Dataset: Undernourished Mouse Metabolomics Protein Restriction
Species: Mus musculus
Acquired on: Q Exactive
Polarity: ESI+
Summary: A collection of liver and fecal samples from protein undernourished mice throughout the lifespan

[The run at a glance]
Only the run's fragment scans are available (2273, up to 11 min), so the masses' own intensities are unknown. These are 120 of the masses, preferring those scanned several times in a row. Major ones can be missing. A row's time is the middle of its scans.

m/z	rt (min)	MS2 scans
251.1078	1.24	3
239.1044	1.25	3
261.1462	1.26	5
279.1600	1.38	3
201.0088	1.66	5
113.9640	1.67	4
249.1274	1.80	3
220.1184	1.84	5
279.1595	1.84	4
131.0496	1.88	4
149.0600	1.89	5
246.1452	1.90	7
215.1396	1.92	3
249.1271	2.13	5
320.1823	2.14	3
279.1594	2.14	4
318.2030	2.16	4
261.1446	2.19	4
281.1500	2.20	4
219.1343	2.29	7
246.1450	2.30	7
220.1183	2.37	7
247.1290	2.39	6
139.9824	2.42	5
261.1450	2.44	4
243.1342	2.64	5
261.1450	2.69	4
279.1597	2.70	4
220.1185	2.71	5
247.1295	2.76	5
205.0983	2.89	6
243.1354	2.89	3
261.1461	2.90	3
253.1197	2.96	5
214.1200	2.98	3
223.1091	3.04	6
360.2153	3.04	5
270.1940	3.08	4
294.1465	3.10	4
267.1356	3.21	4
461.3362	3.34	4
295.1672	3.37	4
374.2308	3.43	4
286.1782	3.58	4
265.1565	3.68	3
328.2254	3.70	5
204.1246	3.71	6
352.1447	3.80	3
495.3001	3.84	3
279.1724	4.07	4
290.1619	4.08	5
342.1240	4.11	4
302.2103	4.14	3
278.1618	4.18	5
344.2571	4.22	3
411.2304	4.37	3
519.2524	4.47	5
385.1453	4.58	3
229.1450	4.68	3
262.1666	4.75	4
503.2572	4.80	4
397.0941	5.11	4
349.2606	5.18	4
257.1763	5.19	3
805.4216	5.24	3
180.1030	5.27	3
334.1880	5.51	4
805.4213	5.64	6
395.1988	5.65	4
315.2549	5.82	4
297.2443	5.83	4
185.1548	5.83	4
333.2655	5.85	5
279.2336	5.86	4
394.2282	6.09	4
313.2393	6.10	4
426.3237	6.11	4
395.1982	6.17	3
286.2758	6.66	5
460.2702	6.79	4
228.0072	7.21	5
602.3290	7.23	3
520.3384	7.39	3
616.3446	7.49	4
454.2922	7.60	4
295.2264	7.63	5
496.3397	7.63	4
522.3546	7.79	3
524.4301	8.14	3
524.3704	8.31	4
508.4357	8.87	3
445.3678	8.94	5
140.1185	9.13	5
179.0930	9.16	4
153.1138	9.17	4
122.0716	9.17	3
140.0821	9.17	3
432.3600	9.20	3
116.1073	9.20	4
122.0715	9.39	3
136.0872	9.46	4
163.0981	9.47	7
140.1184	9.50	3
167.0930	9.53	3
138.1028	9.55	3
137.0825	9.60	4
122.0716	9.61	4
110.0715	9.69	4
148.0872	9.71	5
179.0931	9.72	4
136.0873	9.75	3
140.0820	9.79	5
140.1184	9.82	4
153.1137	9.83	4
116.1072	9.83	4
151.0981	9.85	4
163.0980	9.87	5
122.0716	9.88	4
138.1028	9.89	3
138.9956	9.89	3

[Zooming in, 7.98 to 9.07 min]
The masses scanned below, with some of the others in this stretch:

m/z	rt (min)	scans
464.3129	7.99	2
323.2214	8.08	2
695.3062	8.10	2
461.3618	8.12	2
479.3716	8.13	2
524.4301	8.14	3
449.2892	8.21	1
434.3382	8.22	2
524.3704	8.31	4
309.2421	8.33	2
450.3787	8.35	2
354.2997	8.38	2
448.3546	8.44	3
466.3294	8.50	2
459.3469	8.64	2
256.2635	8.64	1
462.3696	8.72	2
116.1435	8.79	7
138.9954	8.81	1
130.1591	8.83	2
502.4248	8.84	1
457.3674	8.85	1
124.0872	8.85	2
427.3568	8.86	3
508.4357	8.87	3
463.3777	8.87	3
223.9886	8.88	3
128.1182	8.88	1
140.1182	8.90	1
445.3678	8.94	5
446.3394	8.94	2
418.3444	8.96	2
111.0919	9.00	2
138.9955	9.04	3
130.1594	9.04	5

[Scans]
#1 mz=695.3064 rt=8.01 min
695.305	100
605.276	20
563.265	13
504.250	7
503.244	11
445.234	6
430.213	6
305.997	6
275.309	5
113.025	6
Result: C39H43N4O8+; most likely C39H42N4O8 as [M+H]+. No structure assigned. Estimated probability 0.80.
Peak formulas, by exact mass:
m/z 695.305 C39H43N4O8+ precursor
m/z 605.276 C36H37N4O5+ (C3H6O3 lost)
m/z 430.213 C26H28N3O3+
m/z 113.025 C5H5O3+
Ranked candidates for C39H42N4O8 [M+H]+:
44% C=Cc1c(C)c2cc3[nH]c(cc4nc(cc5nc(cc1[nH]2)C(C)=C5CCC(=O)OC1OC(CO)C(O)C1O)C(CCC(=O)O)=C4C)c(C)c3C=C
3% C=Cc1c(C)c2cc3nc(cc4nc(cc5c(C=C)c(C)c(cc1[nH]2)n5C1OC(CO)C(O)C1O)C(C)=C4CCC(=O)O)C(CCC(=O)O)=C3C (in silico)
53% none of these

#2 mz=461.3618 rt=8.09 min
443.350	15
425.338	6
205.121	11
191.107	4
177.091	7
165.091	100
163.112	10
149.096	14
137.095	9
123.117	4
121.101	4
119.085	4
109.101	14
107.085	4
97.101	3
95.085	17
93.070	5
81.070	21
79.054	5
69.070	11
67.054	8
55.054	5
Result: Ion formula C29H49O4+; adduct and structure open. A better scan would help confirm this. Estimated probability 0.97.
Peak formulas, by exact mass:
m/z 443.350 C29H47O3+ (H2O lost)
m/z 205.121 C13H17O2+
m/z 191.107 C12H15O2+
m/z 177.091 C11H13O2+
m/z 165.091 C10H13O2+
m/z 163.112 C11H15O+
m/z 149.096 C10H13O+
m/z 137.095 C9H13O+
m/z 121.101 C9H13+
m/z 119.085 C9H11+
m/z 109.101 C8H13+
m/z 95.085 C7H11+
m/z 93.070 C7H9+
m/z 81.070 C6H9+
m/z 79.054 C6H7+
m/z 69.070 C5H9+
m/z 67.054 C5H7+
m/z 55.054 C4H7+
Ranked candidates for C29H48O4 [M+H]+:
26% 13'-carboxy-alpha-tocopherol, Cc1c(C)c2c(c(C)c1O)CCC(C)(CCCC(C)CCCC(C)CCCC(C)C(=O)O)O2
74% none of these

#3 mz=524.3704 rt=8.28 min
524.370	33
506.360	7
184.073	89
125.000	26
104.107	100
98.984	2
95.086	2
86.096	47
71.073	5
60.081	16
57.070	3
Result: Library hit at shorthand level: LPC 18:0 | C26H55NO7P | [M]+.
Peak formulas, by exact mass:
m/z 524.370 C26H55NO7P+ precursor
m/z 184.073 C5H15NO4P+
m/z 125.000 C2H6O4P+
m/z 104.107 C5H14NO+
m/z 86.096 C5H12N+
m/z 60.081 C3H10N+

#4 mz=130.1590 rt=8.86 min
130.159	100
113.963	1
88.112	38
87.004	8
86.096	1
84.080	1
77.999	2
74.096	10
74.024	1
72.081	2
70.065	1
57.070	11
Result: Ion formula C8H20N+; adduct and structure open. Estimated probability 1.00.
Peak formulas, by exact mass:
m/z 130.159 C8H20N+ precursor
m/z 88.112 C5H14N+ (C3H6 lost)
m/z 74.096 C4H12N+ (C4H8 lost)
m/z 72.081 C4H10N+ (C4H10 lost)
m/z 57.070 C4H9+ (C4H11N lost)

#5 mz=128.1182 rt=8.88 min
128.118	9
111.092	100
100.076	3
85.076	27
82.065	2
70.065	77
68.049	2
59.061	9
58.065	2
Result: C6H14N3+; most likely C6H13N3 as [M+H]+. No structure assigned. Estimated probability 0.91.
Peak formulas, by exact mass:
m/z 128.118 C6H14N3+ precursor
m/z 111.092 C6H11N2+ (NH3 lost)
m/z 85.076 C4H9N2+ (C2H5N lost)
m/z 70.065 C4H8N+ (C2H6N2 lost)
m/z 59.061 C2H7N2+ (C4H7N lost)
Ranked candidates for C6H13N3 [M+H]+:
23% 2-(2-methyl-4,5-dihydroimidazol-1-yl)ethanamine, CC1=NCCN1CCN
6% (2-methyl-1,4,5,6-tetrahydropyrimidin-6-yl)methanamine, CC1=NCCC(CN)N1
4% 2,6-dimethyl-1,4,5,6-tetrahydropyrimidin-4-amine, CC1=NC(N)CC(C)N1
67% none of these

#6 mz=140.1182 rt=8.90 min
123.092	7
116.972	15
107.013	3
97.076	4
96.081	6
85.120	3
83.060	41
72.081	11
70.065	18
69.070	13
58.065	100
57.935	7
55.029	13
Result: C7H14N3+; most likely C7H13N3 as [M+H]+. No structure assigned. Estimated probability 0.95.
Peak formulas, by exact mass:
m/z 123.092 C7H11N2+ (NH3 lost)
m/z 97.076 C5H9N2+ (C2H5N lost)
m/z 96.081 C6H10N+ (CH4N2 lost)
m/z 83.060 C4H7N2+ (C3H7N lost)
m/z 72.081 C4H10N+ (C3H4N2 lost)
m/z 70.065 C4H8N+ (C3H6N2 lost)
m/z 69.070 C5H9+ (C2H5N3 lost)
m/z 58.065 C3H8N+ (C4H6N2 lost)
m/z 55.029 C2H3N2+ (C5H11N lost)
Ranked candidates for C7H13N3 [M+H]+:
23% Triazabicyclodecene, C1CN=C2NCCCN2C1
77% none of these

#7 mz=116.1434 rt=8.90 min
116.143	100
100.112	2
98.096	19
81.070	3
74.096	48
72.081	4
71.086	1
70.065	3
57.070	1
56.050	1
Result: C7H18N+; most likely C7H17N as [M+H]+. No structure assigned. Estimated probability 0.99. Likely class: Organonitrogen compounds.
Peak formulas, by exact mass:
m/z 116.143 C7H18N+ precursor
m/z 100.112 C6H14N+ (CH4 lost)
m/z 74.096 C4H12N+ (C3H6 lost)
m/z 72.081 C4H10N+ (C3H8 lost)
Ranked candidates for C7H17N [M+H]+:
10% N,N-diethylpropan-2-amine, CCN(CC)C(C)C
6% CCCN(CC)CC
84% none of these

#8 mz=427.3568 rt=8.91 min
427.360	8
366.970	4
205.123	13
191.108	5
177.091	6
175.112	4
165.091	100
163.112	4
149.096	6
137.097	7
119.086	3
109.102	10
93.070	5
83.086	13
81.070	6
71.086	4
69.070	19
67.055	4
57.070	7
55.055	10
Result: Ion formula C29H47O2+; adduct and structure open. Estimated probability 0.99.
Peak formulas, by exact mass:
m/z 427.360 C29H47O2+ precursor
m/z 205.123 C13H17O2+
m/z 191.108 C12H15O2+
m/z 177.091 C11H13O2+
m/z 165.091 C10H13O2+
m/z 163.112 C11H15O+
m/z 149.096 C10H13O+
m/z 137.097 C9H13O+
m/z 109.102 C8H13+
m/z 93.070 C7H9+
m/z 83.086 C6H11+
m/z 81.070 C6H9+
m/z 71.086 C5H11+
m/z 69.070 C5H9+
m/z 67.055 C5H7+
m/z 57.070 C4H9+
m/z 55.055 C4H7+

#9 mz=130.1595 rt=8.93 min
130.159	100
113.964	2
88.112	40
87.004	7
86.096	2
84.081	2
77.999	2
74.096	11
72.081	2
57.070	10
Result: Ion formula C8H20N+; adduct and structure open. Estimated probability 1.00. Likely class: Organonitrogen compounds.
Peak formulas, by exact mass:
m/z 130.159 C8H20N+ precursor
m/z 88.112 C5H14N+ (C3H6 lost)
m/z 86.096 C5H12N+ (C3H8 lost)
m/z 74.096 C4H12N+ (C4H8 lost)
m/z 57.070 C4H9+ (C4H11N lost)

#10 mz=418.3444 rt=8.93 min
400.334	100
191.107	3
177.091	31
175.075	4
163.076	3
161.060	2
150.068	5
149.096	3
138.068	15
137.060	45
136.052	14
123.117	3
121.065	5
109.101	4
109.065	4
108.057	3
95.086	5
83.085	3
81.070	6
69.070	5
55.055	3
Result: Best formula C25H43N3O2 as [M+H]+; not identified further.
Peak formulas, by exact mass:
m/z 400.334 C25H42N3O+ (H2O lost)
m/z 177.091 C11H13O2+
m/z 150.068 C7H8N3O+
m/z 137.060 C8H9O2+
m/z 136.052 C6H6N3O+
m/z 121.065 C8H9O+
m/z 109.065 C7H9O+
m/z 95.086 C7H11+
m/z 81.070 C6H9+
m/z 69.070 C5H9+

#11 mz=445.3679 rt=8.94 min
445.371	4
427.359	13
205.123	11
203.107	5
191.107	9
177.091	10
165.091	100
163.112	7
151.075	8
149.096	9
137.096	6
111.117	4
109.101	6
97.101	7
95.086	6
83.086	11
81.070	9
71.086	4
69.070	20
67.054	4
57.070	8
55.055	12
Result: Ion formula C29H49O3+; adduct and structure open. Estimated probability 1.00.
Peak formulas, by exact mass:
m/z 445.371 C29H49O3+ precursor
m/z 427.359 C29H47O2+ (H2O lost)
m/z 205.123 C13H17O2+
m/z 203.107 C13H15O2+
m/z 191.107 C12H15O2+
m/z 177.091 C11H13O2+
m/z 165.091 C10H13O2+
m/z 163.112 C11H15O+
m/z 151.075 C9H11O2+
m/z 149.096 C10H13O+
m/z 137.096 C9H13O+
m/z 109.101 C8H13+
m/z 97.101 C7H13+
m/z 95.086 C7H11+
m/z 83.086 C6H11+
m/z 81.070 C6H9+
m/z 71.086 C5H11+
m/z 69.070 C5H9+
m/z 57.070 C4H9+
m/z 55.055 C4H7+

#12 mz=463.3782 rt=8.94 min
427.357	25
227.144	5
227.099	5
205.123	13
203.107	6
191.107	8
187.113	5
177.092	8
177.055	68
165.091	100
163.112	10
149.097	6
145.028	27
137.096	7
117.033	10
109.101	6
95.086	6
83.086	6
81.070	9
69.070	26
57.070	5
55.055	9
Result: C29H51O4+; most likely C29H50O4 as [M+H]+. No structure assigned. Estimated probability 0.97.
Peak formulas, by exact mass:
m/z 427.357 C29H47O2+ (2 H2O lost)
m/z 227.144 C16H19O+
m/z 205.123 C13H17O2+
m/z 203.107 C13H15O2+
m/z 191.107 C12H15O2+
m/z 187.113 C13H15O+
m/z 177.092 C11H13O2+
m/z 177.055 C10H9O3+
m/z 165.091 C10H13O2+
m/z 163.112 C11H15O+
m/z 149.097 C10H13O+
m/z 145.028 C9H5O2+
m/z 137.096 C9H13O+
m/z 117.033 C8H5O+
m/z 109.101 C8H13+
m/z 95.086 C7H11+
m/z 83.086 C6H11+
m/z 81.070 C6H9+
m/z 69.070 C5H9+
m/z 57.070 C4H9+
m/z 55.055 C4H7+
Ranked candidates for C29H50O4 [M+H]+:
17% Cc1c(C)c2c(c(C)c1O)CCC(C)(CCCC(C)CCCC(C)(O)CCCC(C)(C)O)O2
5% CC1=C(C)C(=O)C(CCC(C)(O)CCCC(C)CCCC(C)CCCC(C)CO)=C(C)C1=O
5% Cc1c(C)c2c(c(C)c1O)CCC(C)(CCCC(C)CC(O)CC(C)CCCC(C)(C)O)O2
73% none of these

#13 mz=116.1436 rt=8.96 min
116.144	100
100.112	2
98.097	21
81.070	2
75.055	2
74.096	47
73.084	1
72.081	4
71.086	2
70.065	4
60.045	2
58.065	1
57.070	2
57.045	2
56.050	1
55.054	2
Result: C7H18N+; most likely C7H17N as [M+H]+. No structure assigned. Estimated probability 0.98.
Peak formulas, by exact mass:
m/z 116.144 C7H18N+ precursor
m/z 74.096 C4H12N+ (C3H6 lost)
m/z 72.081 C4H10N+ (C3H8 lost)
Ranked candidates for C7H17N [M+H]+:
10% N,N-diethylpropan-2-amine, CCN(CC)C(C)C
6% CCCN(CC)CC
84% none of these

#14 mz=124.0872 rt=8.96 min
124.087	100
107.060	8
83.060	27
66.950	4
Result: Ion formula C6H10N3+; adduct and structure open. Estimated probability 1.00.
Peak formulas, by exact mass:
m/z 124.087 C6H10N3+ precursor
m/z 107.060 C6H7N2+ (NH3 lost)
m/z 83.060 C4H7N2+ (C2H3N lost)

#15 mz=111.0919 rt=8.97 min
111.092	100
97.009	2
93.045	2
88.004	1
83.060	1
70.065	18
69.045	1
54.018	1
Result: Ion formula C6H11N2+; adduct and structure open. Estimated probability 1.00.
Peak formulas, by exact mass:
m/z 111.092 C6H11N2+ precursor
m/z 83.060 C4H7N2+ (C2H4 lost)
m/z 70.065 C4H8N+ (C2H3N lost)
m/z 69.045 C3H5N2+ (C3H6 lost)

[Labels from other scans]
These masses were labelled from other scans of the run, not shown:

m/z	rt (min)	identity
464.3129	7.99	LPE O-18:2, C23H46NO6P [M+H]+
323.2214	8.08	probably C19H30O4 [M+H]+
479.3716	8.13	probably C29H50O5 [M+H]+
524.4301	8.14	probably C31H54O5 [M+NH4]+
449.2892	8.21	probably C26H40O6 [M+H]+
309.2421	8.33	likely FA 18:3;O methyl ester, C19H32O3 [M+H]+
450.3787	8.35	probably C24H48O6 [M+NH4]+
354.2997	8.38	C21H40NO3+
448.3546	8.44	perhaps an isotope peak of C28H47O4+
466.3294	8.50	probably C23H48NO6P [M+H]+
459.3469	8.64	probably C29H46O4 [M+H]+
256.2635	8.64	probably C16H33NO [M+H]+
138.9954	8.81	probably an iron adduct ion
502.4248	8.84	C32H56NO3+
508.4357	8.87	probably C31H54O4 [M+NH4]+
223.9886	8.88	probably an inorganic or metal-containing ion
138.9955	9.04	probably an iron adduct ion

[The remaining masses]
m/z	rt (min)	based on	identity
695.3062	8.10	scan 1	probably C39H42N4O8 [M+H]+
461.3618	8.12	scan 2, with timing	probably [M+H-H2O]+ of the molecule that gives 479.3716 (C29H50O5)
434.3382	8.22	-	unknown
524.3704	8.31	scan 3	putatively LPC 18:0, C26H55NO7P [M]+
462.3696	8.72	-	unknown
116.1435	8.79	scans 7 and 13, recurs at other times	probably C7H17N [M+H]+ (perhaps background, or a peak's tail)
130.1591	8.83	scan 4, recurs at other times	C8H20N+ (perhaps background, or a peak's tail)
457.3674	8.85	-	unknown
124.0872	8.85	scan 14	C6H10N3+
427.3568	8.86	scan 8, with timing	probably [M+H-2H2O]+ of the molecule that gives 463.3777 (C29H50O4)
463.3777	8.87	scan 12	probably C29H50O4 [M+H]+
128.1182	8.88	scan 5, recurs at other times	probably C6H13N3 [M+H]+ (perhaps background, or a peak's tail)
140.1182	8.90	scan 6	probably C7H13N3 [M+H]+
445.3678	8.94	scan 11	C29H49O3+
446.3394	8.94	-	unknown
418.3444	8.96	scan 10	probably C25H43N3O2 [M+H]+
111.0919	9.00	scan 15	C6H11N2+
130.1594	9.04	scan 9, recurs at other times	C8H20N+ (perhaps background, or a peak's tail)

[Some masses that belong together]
- At 8.13 min, 2 masses probably come from one molecule, C29H50O5: 479.3716 [M+H]+ and 461.3618 [M+H-H2O]+.
- At 8.87 min, 2 masses probably come from one molecule, C29H50O4: 463.3777 [M+H]+ and 427.3568 [M+H-2H2O]+.